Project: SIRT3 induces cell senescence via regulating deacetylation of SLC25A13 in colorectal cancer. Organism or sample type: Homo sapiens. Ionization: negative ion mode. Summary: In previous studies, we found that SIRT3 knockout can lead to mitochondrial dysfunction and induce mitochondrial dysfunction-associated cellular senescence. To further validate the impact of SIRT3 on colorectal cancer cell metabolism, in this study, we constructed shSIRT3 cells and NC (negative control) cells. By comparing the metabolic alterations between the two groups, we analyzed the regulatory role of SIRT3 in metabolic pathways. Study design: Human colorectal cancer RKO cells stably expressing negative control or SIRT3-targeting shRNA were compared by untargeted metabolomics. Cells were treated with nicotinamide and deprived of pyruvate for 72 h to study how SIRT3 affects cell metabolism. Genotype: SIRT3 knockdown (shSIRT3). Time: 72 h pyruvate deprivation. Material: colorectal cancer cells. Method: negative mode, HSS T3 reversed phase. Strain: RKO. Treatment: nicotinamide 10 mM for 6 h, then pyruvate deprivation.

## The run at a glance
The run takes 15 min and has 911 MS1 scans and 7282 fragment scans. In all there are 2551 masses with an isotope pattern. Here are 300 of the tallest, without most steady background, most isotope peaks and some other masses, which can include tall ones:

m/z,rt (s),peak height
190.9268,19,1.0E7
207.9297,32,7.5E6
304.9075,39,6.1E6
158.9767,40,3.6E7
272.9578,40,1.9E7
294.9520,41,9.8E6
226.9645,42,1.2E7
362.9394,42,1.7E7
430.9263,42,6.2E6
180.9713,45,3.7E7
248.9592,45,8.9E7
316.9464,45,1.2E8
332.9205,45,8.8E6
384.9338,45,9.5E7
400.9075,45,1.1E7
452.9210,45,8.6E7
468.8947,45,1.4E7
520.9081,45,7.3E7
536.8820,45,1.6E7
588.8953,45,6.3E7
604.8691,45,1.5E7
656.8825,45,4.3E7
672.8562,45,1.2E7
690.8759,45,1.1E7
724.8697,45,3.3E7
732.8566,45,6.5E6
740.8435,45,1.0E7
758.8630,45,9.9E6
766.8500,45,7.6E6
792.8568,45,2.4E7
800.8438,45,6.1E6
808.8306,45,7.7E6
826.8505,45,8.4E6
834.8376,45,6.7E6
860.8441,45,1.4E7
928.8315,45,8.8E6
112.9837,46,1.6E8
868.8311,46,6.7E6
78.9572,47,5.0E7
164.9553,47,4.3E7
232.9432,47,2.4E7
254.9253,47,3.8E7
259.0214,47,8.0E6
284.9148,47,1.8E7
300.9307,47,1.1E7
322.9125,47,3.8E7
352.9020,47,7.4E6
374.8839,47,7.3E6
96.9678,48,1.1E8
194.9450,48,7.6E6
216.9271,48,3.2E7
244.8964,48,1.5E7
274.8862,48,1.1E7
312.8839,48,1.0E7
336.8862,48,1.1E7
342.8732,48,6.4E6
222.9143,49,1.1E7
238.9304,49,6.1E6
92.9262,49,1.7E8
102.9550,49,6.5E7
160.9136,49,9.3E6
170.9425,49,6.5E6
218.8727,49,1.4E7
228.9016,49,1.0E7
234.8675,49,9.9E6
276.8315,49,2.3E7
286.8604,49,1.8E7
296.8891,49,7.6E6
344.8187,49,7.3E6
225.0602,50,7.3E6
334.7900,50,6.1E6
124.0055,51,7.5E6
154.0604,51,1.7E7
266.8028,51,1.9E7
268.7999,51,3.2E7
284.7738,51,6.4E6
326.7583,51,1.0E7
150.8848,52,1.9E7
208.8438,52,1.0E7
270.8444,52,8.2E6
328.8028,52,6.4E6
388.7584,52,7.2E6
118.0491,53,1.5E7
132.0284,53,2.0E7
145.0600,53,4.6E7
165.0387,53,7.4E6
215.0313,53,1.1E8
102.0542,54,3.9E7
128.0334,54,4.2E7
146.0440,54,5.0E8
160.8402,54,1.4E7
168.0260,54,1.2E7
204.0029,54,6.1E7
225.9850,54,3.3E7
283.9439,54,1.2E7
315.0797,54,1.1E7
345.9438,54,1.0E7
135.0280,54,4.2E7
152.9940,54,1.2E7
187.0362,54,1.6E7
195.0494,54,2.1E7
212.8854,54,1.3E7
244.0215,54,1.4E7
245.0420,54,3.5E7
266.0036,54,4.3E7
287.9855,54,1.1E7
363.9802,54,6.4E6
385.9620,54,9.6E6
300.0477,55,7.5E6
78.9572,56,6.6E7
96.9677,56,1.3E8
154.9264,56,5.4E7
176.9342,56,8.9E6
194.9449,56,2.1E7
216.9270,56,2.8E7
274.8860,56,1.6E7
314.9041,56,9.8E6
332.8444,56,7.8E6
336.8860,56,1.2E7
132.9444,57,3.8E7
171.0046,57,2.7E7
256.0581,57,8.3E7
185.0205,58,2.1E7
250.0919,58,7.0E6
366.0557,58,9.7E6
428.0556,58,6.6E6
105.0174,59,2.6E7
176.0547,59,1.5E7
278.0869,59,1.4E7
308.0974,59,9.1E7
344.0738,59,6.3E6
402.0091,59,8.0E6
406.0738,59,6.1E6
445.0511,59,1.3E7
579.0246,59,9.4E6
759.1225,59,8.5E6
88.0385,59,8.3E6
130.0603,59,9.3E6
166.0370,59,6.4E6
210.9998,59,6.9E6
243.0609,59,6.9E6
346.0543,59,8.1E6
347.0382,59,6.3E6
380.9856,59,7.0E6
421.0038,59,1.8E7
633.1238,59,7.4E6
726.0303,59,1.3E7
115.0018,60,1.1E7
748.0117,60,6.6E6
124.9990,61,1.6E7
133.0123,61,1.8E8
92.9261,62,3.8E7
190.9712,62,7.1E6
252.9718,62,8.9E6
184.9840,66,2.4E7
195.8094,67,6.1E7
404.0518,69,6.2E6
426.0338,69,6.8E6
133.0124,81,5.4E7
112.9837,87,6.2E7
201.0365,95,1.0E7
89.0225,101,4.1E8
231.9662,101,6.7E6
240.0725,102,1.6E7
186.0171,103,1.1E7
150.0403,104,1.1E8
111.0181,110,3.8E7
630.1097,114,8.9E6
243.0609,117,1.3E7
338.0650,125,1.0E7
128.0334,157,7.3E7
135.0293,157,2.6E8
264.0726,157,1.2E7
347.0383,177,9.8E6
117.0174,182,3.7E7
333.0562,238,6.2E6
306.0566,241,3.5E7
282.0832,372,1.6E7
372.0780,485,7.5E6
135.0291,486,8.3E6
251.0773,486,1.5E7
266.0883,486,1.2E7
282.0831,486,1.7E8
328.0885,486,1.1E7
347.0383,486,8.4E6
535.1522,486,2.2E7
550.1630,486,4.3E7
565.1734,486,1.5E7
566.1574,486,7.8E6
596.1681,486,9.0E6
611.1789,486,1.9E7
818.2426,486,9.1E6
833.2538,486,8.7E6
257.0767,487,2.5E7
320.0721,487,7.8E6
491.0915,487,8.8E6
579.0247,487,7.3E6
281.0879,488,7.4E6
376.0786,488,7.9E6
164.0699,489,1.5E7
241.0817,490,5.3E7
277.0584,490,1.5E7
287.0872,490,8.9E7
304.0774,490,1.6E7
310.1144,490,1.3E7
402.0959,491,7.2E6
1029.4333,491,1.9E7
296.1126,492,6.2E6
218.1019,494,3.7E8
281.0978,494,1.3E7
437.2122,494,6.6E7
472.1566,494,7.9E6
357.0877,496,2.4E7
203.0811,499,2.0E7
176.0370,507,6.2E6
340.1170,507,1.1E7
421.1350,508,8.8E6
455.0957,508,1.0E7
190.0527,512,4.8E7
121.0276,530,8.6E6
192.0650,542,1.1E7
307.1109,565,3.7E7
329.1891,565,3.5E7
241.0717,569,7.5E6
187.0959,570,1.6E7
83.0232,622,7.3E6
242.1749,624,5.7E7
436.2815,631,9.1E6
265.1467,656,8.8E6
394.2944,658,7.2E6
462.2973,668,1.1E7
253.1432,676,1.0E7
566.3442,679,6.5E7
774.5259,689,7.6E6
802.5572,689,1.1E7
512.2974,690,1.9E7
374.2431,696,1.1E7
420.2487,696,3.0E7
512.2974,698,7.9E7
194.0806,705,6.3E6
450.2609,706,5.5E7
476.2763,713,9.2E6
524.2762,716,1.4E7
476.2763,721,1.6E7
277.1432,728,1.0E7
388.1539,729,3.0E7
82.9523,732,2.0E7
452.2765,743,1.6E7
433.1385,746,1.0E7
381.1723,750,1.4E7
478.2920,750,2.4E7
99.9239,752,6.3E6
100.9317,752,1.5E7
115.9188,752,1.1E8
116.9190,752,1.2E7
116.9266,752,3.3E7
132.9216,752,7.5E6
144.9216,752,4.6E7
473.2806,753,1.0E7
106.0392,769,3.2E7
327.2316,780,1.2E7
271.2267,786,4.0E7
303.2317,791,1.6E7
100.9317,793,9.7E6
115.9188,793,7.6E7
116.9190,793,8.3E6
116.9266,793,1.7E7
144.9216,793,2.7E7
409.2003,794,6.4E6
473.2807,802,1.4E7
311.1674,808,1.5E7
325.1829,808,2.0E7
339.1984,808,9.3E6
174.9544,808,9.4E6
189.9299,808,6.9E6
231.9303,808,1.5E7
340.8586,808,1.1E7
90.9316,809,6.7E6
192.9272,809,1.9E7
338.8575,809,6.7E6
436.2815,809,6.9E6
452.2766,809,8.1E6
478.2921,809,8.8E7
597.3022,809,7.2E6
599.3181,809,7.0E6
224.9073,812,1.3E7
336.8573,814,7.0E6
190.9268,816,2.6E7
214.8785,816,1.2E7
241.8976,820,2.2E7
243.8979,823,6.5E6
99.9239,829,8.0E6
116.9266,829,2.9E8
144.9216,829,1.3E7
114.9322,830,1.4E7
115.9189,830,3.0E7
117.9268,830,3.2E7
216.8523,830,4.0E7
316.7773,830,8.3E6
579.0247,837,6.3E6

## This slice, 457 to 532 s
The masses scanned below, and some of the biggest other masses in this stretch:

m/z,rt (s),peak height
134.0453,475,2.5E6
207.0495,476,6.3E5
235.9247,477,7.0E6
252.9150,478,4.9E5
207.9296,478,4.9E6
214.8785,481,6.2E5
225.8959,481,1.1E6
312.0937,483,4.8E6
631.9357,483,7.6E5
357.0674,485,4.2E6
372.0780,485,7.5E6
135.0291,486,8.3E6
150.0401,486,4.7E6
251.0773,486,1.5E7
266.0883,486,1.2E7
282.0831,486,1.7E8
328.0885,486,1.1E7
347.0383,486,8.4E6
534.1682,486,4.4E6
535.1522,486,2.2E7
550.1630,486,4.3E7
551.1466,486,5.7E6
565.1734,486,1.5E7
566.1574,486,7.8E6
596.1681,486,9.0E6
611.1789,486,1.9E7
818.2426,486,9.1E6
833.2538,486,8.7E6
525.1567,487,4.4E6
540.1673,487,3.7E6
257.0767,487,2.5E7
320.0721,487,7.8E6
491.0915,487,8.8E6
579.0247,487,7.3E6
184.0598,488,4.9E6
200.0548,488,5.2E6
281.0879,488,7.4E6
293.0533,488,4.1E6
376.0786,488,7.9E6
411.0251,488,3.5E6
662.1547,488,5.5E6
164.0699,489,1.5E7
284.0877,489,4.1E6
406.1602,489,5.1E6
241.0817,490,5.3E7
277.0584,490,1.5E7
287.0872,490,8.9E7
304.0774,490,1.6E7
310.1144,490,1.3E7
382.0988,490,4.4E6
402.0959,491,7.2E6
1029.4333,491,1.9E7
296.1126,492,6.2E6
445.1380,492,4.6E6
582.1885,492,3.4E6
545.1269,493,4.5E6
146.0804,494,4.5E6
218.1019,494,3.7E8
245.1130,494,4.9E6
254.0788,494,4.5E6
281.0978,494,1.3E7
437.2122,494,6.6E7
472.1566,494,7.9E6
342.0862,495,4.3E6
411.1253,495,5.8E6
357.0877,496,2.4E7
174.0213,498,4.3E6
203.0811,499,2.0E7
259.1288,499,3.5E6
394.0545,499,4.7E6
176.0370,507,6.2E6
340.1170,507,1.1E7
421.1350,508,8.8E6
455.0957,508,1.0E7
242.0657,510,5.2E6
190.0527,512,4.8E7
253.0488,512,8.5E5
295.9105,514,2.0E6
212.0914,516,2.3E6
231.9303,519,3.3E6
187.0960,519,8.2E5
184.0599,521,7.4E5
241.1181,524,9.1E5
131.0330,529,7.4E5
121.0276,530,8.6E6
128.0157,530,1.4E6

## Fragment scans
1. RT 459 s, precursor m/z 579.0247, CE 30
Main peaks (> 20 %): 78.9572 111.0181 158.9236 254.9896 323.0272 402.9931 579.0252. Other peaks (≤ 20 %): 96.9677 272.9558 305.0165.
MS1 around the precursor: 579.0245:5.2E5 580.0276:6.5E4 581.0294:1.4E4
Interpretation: C15H22N2O18P2, seen as [M-H]-. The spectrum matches Uridine 5'-diphosphoglucuronic acid, O=C(O)C1OC(OP(=O)(O)OP(=O)(O)OCC2OC(n3ccc(=O)[nH]c3=O)C(O)C2O)C(O)C(O)C1O (MSI level 2). A positional isomer or stereoisomer could give the same spectrum.
Assigned peaks:
  m/z 254.9896 C6H8O9P-
  m/z 305.0165 C9H10N2O8P-
  m/z 323.0272 C9H12N2O9P-
  m/z 402.9931 C9H13N2O12P2-
  m/z 579.0252 C15H21N2O18P2- (precursor)

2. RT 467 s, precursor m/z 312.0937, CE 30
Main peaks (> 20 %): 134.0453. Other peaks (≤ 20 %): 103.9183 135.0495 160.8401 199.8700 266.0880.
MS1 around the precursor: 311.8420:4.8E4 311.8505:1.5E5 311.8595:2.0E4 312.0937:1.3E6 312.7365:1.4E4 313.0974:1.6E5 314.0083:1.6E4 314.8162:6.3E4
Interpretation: Composition C11H14N5O6-; not identified further. (p = 1.00).
Assigned peaks:
  m/z 134.0453 C4H8NO4-
  m/z 266.0880 C10H12N5O4- (loss of CH2O2)

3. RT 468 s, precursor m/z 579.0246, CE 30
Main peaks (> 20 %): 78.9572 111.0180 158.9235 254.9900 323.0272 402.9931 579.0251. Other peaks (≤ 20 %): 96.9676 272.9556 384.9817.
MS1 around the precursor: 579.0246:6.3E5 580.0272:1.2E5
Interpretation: C15H22N2O18P2, seen as [M-H]-. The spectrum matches Uridine 5'-diphosphoglucuronic acid, O=C(O)C1OC(OP(=O)(O)OP(=O)(O)OCC2OC(n3ccc(=O)[nH]c3=O)C(O)C2O)C(O)C(O)C1O (MSI level 2). A positional isomer or stereoisomer could give the same spectrum.
Assigned peaks:
  m/z 254.9900 C6H8O9P-
  m/z 323.0272 C9H12N2O9P-
  m/z 384.9817 C9H11N2O11P2-
  m/z 402.9931 C9H13N2O12P2-
  m/z 579.0251 C15H21N2O18P2- (precursor)

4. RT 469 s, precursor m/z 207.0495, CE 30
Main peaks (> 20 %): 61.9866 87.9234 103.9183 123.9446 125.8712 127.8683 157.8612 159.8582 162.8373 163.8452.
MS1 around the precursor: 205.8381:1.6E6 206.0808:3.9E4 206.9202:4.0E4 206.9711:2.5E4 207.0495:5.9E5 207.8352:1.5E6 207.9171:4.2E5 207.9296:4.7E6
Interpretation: Likely inorganic or metal-containing ion. (p = 0.80) The spectrum may be mixed.

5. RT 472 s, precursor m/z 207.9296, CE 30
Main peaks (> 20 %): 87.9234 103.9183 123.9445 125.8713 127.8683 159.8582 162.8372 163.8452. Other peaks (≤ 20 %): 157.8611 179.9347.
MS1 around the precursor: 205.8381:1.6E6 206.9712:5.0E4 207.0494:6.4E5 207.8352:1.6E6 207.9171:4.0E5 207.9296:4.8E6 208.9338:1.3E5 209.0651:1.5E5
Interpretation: Likely inorganic or metal-containing ion. (p = 0.80)

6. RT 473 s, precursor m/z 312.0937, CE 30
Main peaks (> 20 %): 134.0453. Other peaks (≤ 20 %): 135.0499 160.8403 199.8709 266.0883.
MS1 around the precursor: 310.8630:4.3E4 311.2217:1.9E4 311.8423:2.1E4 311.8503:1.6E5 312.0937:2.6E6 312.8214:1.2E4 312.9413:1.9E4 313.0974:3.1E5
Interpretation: Composition C11H14N5O6-; not identified further. (p = 1.00).
Assigned peaks:
  m/z 134.0453 C4H8NO4-
  m/z 266.0883 C10H12N5O4- (loss of CH2O2)

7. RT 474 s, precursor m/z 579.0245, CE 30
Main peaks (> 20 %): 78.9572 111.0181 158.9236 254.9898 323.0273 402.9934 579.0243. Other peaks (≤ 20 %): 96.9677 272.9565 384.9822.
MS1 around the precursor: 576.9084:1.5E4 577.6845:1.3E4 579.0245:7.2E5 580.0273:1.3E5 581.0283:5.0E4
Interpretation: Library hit: Uridine 5'-diphosphoglucuronic acid; C15H22N2O18P2; [M-H]-; O=C(O)C1OC(OP(=O)(O)OP(=O)(O)OCC2OC(n3ccc(=O)[nH]c3=O)C(O)C2O)C(O)C(O)C1O. A positional isomer or stereoisomer could give the same spectrum.
Assigned peaks:
  m/z 254.9898 C6H8O9P-
  m/z 402.9934 C9H13N2O12P2-
  m/z 579.0243 C15H21N2O18P2- (precursor)

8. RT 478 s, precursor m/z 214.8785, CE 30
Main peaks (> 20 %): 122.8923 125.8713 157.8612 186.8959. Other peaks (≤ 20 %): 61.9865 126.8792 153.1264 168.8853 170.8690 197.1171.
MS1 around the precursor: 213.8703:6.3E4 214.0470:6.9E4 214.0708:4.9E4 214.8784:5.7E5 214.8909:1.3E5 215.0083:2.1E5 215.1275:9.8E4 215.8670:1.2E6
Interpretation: Likely inorganic or metal-containing ion. (p = 0.80)

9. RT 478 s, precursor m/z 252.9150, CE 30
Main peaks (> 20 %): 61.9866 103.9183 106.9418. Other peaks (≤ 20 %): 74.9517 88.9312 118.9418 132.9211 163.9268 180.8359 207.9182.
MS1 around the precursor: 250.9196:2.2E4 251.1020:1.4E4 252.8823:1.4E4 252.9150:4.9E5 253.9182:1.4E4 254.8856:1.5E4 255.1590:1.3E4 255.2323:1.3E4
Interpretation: Likely inorganic or metal-containing ion. (p = 0.80)

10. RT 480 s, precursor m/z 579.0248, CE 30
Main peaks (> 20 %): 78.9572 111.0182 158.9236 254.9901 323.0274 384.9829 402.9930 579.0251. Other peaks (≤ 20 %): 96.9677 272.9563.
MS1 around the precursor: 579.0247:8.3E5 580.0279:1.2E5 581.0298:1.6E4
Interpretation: C15H22N2O18P2, seen as [M-H]-. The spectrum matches Uridine 5'-diphosphoglucuronic acid, OP(=O)(OC1OC(C(=O)O)C(O)C(O)C1O)OP(=O)(O)OCC1OC(n2ccc(=O)[nH]c2=O)C(O)C1O (MSI level 2). A positional isomer or stereoisomer could give the same spectrum.
Assigned peaks:
  m/z 254.9901 C6H8O9P-
  m/z 402.9930 C9H13N2O12P2-
  m/z 579.0251 C15H21N2O18P2- (precursor)

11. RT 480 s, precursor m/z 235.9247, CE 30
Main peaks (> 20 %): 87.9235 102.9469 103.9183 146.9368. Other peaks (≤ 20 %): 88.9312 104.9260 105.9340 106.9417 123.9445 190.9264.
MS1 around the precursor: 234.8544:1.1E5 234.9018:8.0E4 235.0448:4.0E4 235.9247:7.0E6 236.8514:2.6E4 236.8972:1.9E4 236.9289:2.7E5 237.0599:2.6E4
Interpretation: Likely inorganic or metal-containing ion. (p = 0.80)

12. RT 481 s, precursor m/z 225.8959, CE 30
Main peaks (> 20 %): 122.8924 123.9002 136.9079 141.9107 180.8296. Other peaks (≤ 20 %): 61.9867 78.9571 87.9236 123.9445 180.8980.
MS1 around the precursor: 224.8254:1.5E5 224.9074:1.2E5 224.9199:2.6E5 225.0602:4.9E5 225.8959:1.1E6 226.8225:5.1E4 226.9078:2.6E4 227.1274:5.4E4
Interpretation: Likely inorganic or metal-containing ion. (p = 0.80)

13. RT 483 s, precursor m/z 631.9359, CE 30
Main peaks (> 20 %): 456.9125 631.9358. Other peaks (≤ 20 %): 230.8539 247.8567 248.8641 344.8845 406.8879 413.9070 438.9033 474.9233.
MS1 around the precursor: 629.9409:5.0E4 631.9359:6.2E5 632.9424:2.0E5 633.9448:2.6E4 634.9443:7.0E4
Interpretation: Likely inorganic or metal-containing ion. (p = 0.80)

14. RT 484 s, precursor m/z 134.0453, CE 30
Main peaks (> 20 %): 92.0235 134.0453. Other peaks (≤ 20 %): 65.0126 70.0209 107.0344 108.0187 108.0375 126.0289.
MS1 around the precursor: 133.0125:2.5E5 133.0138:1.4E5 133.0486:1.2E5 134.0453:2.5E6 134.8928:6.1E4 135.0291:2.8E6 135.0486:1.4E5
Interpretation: Composition C4H8NO4-; not identified further. A better scan would help confirm this.

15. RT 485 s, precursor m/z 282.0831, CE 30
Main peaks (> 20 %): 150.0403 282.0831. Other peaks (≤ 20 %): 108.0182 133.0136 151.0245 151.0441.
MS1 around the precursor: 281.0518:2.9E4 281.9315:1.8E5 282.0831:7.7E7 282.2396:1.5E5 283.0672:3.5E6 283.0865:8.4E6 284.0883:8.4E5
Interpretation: Likely Guanosine, Nc1nc2c(ncn2C2OC(CO)C(O)C2O)c(=O)[nH]1 or a close isomer (C10H13N5O5, [M-H]-). (p = 0.82).
Possible structures for C10H13N5O5 [M-H]- (probability):
  Guanosine, Nc1nc2c(ncn2C2OC(CO)C(O)C2O)c(=O)[nH]1: 32%
  Crotonoside, Nc1nc(O)nc2c1ncn2C1OC(CO)C(O)C1O: 6%
  not listed: 62%
Assigned peaks:
  m/z 133.0136 C4H5O5-
  m/z 151.0245 C5H3N4O2-
  m/z 282.0831 C10H12N5O5- (precursor)

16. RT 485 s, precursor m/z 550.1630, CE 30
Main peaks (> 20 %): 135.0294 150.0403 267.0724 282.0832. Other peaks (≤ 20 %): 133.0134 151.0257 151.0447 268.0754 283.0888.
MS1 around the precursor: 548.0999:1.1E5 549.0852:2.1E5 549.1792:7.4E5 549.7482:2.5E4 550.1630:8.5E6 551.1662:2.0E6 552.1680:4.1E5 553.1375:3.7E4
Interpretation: Tentative formulas, best first: C28H28N3O7S-, score 0.68. If right, neutral C28H29N3O7S, [M-H]-. If C28H28N3O7S-: fragment formulas: 150.0403 C4H8NO5-, 135.0294 C4H7O5-. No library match.

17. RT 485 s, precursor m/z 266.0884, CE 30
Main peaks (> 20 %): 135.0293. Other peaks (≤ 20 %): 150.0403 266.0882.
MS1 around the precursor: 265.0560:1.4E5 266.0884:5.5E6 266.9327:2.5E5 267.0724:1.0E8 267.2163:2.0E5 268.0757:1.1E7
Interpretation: Composition C10H12N5O4-; not identified further. A better scan would help confirm this.

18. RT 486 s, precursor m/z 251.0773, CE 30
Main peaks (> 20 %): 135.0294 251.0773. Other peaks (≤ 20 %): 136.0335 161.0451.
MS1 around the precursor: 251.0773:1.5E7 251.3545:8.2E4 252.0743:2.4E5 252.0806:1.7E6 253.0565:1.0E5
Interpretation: Composition C10H11N4O4-; not identified further. A better scan would help confirm this.

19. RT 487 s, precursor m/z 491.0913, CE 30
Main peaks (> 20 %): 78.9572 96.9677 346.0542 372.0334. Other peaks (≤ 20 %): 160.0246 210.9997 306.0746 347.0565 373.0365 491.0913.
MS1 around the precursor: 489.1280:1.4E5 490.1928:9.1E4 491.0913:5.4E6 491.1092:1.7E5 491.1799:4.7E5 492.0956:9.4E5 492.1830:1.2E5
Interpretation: Composition C15H20N6O11P-; not identified further. (p = 0.99).
Assigned peaks:
  m/z 210.9997 C5H8O7P-
  m/z 306.0746 C12H13N5O3P-
  m/z 346.0542 C10H13N5O7P-
  m/z 372.0334 C11H11N5O8P-
  m/z 491.0913 C15H20N6O11P- (precursor)

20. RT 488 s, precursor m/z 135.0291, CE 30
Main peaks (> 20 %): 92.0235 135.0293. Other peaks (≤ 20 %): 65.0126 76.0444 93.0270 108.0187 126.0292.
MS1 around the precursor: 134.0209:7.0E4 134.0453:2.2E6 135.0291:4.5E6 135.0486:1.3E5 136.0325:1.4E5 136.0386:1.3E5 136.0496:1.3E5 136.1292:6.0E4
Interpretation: Composition C4H7O5-; not identified further. Possibly formed in the source.

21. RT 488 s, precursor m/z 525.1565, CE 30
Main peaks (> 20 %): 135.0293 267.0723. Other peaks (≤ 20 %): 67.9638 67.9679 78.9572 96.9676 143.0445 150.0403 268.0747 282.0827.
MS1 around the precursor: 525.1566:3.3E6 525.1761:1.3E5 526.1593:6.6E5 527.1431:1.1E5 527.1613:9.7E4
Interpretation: No confident formula. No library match.

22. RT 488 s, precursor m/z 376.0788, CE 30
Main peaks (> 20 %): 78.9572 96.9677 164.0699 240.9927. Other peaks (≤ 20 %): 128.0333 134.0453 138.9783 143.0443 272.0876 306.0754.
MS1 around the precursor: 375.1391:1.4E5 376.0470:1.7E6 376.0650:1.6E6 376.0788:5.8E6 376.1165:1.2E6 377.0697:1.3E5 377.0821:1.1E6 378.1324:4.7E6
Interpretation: Likely formula C14H20NO9P ([M-H]-, ion C14H19NO9P-). Much of the strong signal is not assigned to this ion.

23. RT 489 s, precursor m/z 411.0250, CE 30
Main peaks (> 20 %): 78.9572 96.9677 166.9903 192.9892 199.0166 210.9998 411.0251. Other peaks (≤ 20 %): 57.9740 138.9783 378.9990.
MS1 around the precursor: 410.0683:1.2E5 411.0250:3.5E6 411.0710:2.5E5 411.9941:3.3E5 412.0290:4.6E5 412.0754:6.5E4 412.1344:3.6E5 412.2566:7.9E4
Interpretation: Composition C12H16N2O10PS-; not identified further. (p = 0.92).
Assigned peaks:
  m/z 138.9783 C2H4O5P-
  m/z 192.9892 C5H6O6P-
  m/z 199.0166 C7H7N2O3S-
  m/z 210.9998 C5H8O7P-
  m/z 378.9990 C11H12N2O9PS- (loss of CH4O)
  m/z 411.0251 C12H16N2O10PS- (precursor)

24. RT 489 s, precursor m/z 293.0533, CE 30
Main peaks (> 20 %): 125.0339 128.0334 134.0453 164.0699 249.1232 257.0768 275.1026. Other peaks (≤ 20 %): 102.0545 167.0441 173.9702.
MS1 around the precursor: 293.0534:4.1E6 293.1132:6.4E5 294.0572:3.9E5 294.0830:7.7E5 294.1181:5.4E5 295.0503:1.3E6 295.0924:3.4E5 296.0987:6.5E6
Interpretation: Composition C10H14ClN2O6-; not identified further. A better scan would help confirm this.

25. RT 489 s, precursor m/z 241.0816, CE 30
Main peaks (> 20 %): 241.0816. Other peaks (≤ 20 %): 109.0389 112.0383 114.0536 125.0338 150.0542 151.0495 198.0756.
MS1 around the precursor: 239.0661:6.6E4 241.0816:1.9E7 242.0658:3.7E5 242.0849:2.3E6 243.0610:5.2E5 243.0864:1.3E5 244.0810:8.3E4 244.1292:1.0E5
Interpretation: Tentatively Thymidine, Cc1cn(C2CC(O)C(CO)O2)c(=O)[nH]c1=O (C10H14N2O5, [M-H]-). This ion alone may not settle the call. (p = 0.67).
Assigned peaks:
  m/z 150.0542 C8H8NO2- (loss of C2H5NO3)
  m/z 151.0495 C7H7N2O2- (loss of C3H6O3)
  m/z 198.0756 C9H12NO4- (loss of HNCO)
  m/z 241.0816 C10H13N2O5- (precursor)

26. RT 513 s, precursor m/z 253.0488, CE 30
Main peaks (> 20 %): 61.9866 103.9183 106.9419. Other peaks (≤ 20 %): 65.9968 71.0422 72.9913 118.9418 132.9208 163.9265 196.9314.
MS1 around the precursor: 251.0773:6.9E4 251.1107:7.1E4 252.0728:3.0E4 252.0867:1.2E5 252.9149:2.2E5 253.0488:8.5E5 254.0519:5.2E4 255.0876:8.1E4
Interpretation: Likely inorganic or metal-containing ion. (p = 0.80)

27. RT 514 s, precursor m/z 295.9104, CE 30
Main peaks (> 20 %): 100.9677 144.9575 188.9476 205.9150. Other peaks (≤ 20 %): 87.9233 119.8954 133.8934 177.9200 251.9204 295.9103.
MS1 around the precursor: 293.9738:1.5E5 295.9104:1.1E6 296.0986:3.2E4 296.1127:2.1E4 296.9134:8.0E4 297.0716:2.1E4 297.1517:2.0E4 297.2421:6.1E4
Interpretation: Likely inorganic or metal-containing ion. (p = 0.80)

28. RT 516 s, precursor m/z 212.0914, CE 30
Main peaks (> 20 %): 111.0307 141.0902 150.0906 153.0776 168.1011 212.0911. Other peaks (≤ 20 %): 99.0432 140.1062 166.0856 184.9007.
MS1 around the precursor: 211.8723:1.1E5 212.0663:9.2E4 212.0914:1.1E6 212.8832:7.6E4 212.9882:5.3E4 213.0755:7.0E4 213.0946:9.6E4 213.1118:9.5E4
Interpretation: Mass differences fit CO2 to 168.1011, CH2O2 to 166.0856. No confident formula. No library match.

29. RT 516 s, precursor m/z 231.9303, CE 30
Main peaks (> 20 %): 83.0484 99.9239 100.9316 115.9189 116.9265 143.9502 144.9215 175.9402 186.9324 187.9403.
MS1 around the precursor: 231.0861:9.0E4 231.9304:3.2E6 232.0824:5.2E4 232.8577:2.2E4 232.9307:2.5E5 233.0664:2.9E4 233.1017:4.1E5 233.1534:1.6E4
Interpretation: Likely inorganic or metal-containing ion. (p = 0.80)

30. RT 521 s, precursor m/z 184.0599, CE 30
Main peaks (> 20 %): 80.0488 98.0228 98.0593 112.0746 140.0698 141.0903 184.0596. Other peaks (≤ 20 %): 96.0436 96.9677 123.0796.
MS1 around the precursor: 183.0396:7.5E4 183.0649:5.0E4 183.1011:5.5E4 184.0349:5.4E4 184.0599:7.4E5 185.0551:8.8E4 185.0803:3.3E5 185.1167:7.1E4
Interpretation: Mass differences fit CO2 to 140.0698, C3H2O3 to 98.0593. No confident formula. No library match.

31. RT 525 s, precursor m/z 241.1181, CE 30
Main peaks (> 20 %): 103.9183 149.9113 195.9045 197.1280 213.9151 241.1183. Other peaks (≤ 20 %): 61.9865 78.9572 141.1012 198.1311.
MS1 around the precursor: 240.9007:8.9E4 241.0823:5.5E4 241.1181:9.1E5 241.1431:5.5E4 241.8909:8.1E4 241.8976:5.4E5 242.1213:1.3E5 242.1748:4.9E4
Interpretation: Composition C11H17N2O4-; not identified further. A better scan would help confirm this. Much of the strong signal is not assigned to this ion. The spectrum may be mixed.

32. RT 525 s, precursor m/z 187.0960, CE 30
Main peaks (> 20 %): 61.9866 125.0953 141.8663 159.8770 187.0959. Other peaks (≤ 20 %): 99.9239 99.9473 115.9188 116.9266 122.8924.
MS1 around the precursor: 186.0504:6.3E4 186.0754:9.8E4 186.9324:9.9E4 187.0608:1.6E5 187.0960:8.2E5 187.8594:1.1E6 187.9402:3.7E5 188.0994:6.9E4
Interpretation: Best ion formula, uncertain: C9H15O4-. Much of the strong signal is not assigned to this ion. The spectrum may be mixed.

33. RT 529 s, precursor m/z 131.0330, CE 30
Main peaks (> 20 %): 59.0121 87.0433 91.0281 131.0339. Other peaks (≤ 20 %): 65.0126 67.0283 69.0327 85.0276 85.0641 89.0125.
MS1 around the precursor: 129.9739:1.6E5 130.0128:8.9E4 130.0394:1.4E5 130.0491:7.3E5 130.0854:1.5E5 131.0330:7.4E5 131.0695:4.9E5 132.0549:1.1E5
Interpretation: Composition C5H7O4-; not identified further.

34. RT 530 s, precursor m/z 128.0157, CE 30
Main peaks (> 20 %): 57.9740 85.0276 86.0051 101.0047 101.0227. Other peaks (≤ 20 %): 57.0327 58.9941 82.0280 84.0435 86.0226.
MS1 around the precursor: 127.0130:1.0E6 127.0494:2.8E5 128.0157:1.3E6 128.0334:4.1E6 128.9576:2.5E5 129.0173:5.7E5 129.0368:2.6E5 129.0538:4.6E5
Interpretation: Mass differences fit HCN to 101.0047, C2H2O to 86.0051. No confident formula. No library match. The spectrum may be mixed.

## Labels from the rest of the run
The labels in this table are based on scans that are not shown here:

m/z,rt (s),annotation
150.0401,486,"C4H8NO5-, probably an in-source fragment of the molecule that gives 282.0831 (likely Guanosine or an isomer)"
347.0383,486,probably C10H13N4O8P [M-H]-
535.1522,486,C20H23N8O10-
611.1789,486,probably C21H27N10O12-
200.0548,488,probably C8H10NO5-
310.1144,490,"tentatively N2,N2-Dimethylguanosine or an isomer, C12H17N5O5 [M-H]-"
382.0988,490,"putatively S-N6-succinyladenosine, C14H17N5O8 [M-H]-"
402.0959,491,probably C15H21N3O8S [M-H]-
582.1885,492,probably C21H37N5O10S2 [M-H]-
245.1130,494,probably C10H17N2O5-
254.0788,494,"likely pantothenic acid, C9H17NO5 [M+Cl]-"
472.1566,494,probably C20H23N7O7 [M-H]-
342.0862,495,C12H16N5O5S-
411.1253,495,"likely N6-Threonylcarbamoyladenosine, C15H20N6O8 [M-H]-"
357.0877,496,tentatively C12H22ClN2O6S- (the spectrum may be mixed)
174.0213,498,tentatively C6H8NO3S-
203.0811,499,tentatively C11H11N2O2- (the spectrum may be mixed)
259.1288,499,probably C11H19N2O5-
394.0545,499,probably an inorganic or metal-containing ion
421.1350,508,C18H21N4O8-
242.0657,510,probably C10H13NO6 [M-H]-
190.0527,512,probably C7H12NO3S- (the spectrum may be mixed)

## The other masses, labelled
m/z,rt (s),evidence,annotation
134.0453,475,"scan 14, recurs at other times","probably C4H8NO4- (perhaps background, or a peak's tail)"
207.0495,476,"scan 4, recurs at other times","probably an inorganic or metal-containing ion (perhaps background, or a peak's tail)"
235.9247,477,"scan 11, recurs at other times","probably an inorganic or metal-containing ion (perhaps background, or a peak's tail)"
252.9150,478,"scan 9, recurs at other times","probably an inorganic or metal-containing ion (perhaps background, or a peak's tail)"
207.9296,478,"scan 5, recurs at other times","probably an inorganic or metal-containing ion (perhaps background, or a peak's tail)"
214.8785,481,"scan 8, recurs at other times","probably an inorganic or metal-containing ion (perhaps background, or a peak's tail)"
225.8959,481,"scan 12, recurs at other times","probably an inorganic or metal-containing ion (perhaps background, or a peak's tail)"
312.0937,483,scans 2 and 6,C11H14N5O6-
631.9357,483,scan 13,probably an inorganic or metal-containing ion
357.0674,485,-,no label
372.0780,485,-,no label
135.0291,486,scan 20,probably C4H7O5-
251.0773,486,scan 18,probably C10H11N4O4-
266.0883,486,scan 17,probably C10H12N5O4-
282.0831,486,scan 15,"likely Guanosine or an isomer, C10H13N5O5 [M-H]-"
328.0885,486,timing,probably [M+HCOO]- of the molecule that gives 282.0831 (likely Guanosine or an isomer)
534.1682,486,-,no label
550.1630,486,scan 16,no label
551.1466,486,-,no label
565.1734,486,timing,probably [2M-H]- of the molecule that gives 282.0831 (likely Guanosine or an isomer)
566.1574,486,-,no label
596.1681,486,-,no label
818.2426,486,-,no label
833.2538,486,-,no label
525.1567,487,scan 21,no label
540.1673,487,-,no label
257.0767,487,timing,probably [M-H]- of the molecule that gives 293.0533 (C10H14N2O6)
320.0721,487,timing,probably [M+NO3]- of the molecule that gives 293.0533 (C10H14N2O6)
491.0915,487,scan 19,C15H20N6O11P-
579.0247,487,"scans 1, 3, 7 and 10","putatively Uridine 5'-diphosphoglucuronic acid or an isomer, C15H22N2O18P2 [M-H]-"
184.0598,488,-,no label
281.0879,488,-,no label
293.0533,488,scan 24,"probably C10H14ClN2O6-, which with 257.0767 and 320.0721 fits [M+Cl]- of C10H14N2O6"
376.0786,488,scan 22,probably C14H20NO9P [M-H]- (the spectrum may be mixed)
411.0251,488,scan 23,C12H16N2O10PS-
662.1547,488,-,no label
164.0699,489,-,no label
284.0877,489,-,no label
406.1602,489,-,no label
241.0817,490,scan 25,"tentatively Thymidine, C10H14N2O5 [M-H]-"
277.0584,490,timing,probably [M+Cl]- of the molecule that gives 241.0817 (tentatively Thymidine)
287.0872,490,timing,probably [M+HCOO]- of the molecule that gives 241.0817 (tentatively Thymidine)
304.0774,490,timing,probably [M+NO3]- of the molecule that gives 241.0817 (tentatively Thymidine)
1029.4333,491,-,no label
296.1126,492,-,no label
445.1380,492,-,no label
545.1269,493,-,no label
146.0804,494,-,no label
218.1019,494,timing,probably [M-H]- of the molecule that gives 254.0788 (likely pantothenic acid)
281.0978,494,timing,probably [M+NO3]- of the molecule that gives 254.0788 (likely pantothenic acid)
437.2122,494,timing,probably [2M-H]- of the molecule that gives 254.0788 (likely pantothenic acid)
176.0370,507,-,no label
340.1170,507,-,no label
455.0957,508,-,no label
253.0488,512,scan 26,probably an inorganic or metal-containing ion
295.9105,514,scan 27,probably an inorganic or metal-containing ion
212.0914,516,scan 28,no label
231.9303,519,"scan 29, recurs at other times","probably an inorganic or metal-containing ion (perhaps background, or a peak's tail)"
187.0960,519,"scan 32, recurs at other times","tentatively C9H15O4- (the spectrum may be mixed) (perhaps background, or a peak's tail)"
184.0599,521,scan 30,no label
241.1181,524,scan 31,probably C11H17N2O4- (the spectrum may be mixed)
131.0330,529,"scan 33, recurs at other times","probably C5H7O4- (perhaps background, or a peak's tail)"
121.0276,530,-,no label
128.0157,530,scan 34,no label

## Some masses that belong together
- At 486 s, 4 masses probably come from one molecule, likely Guanosine or an isomer (C10H13N5O5): 282.0831 [M-H]-, 328.0885 [M+HCOO]-, 565.1734 [2M-H]- and 150.0401 fragment.
- At 488 s, 3 masses probably come from one molecule, C10H14N2O6: 293.0533 [M+Cl]-, 257.0767 [M-H]- and 320.0721 [M+NO3]-.
- At 490 s, 4 masses probably come from one molecule, tentatively Thymidine (C10H14N2O5): 241.0817 [M-H]-, 287.0872 [M+HCOO]-, 277.0584 [M+Cl]- and 304.0774 [M+NO3]-.
- At 494 s, 4 masses probably come from one molecule, likely pantothenic acid (C9H17NO5): 254.0788 [M+Cl]-, 218.1019 [M-H]-, 281.0978 [M+NO3]- and 437.2122 [2M-H]-.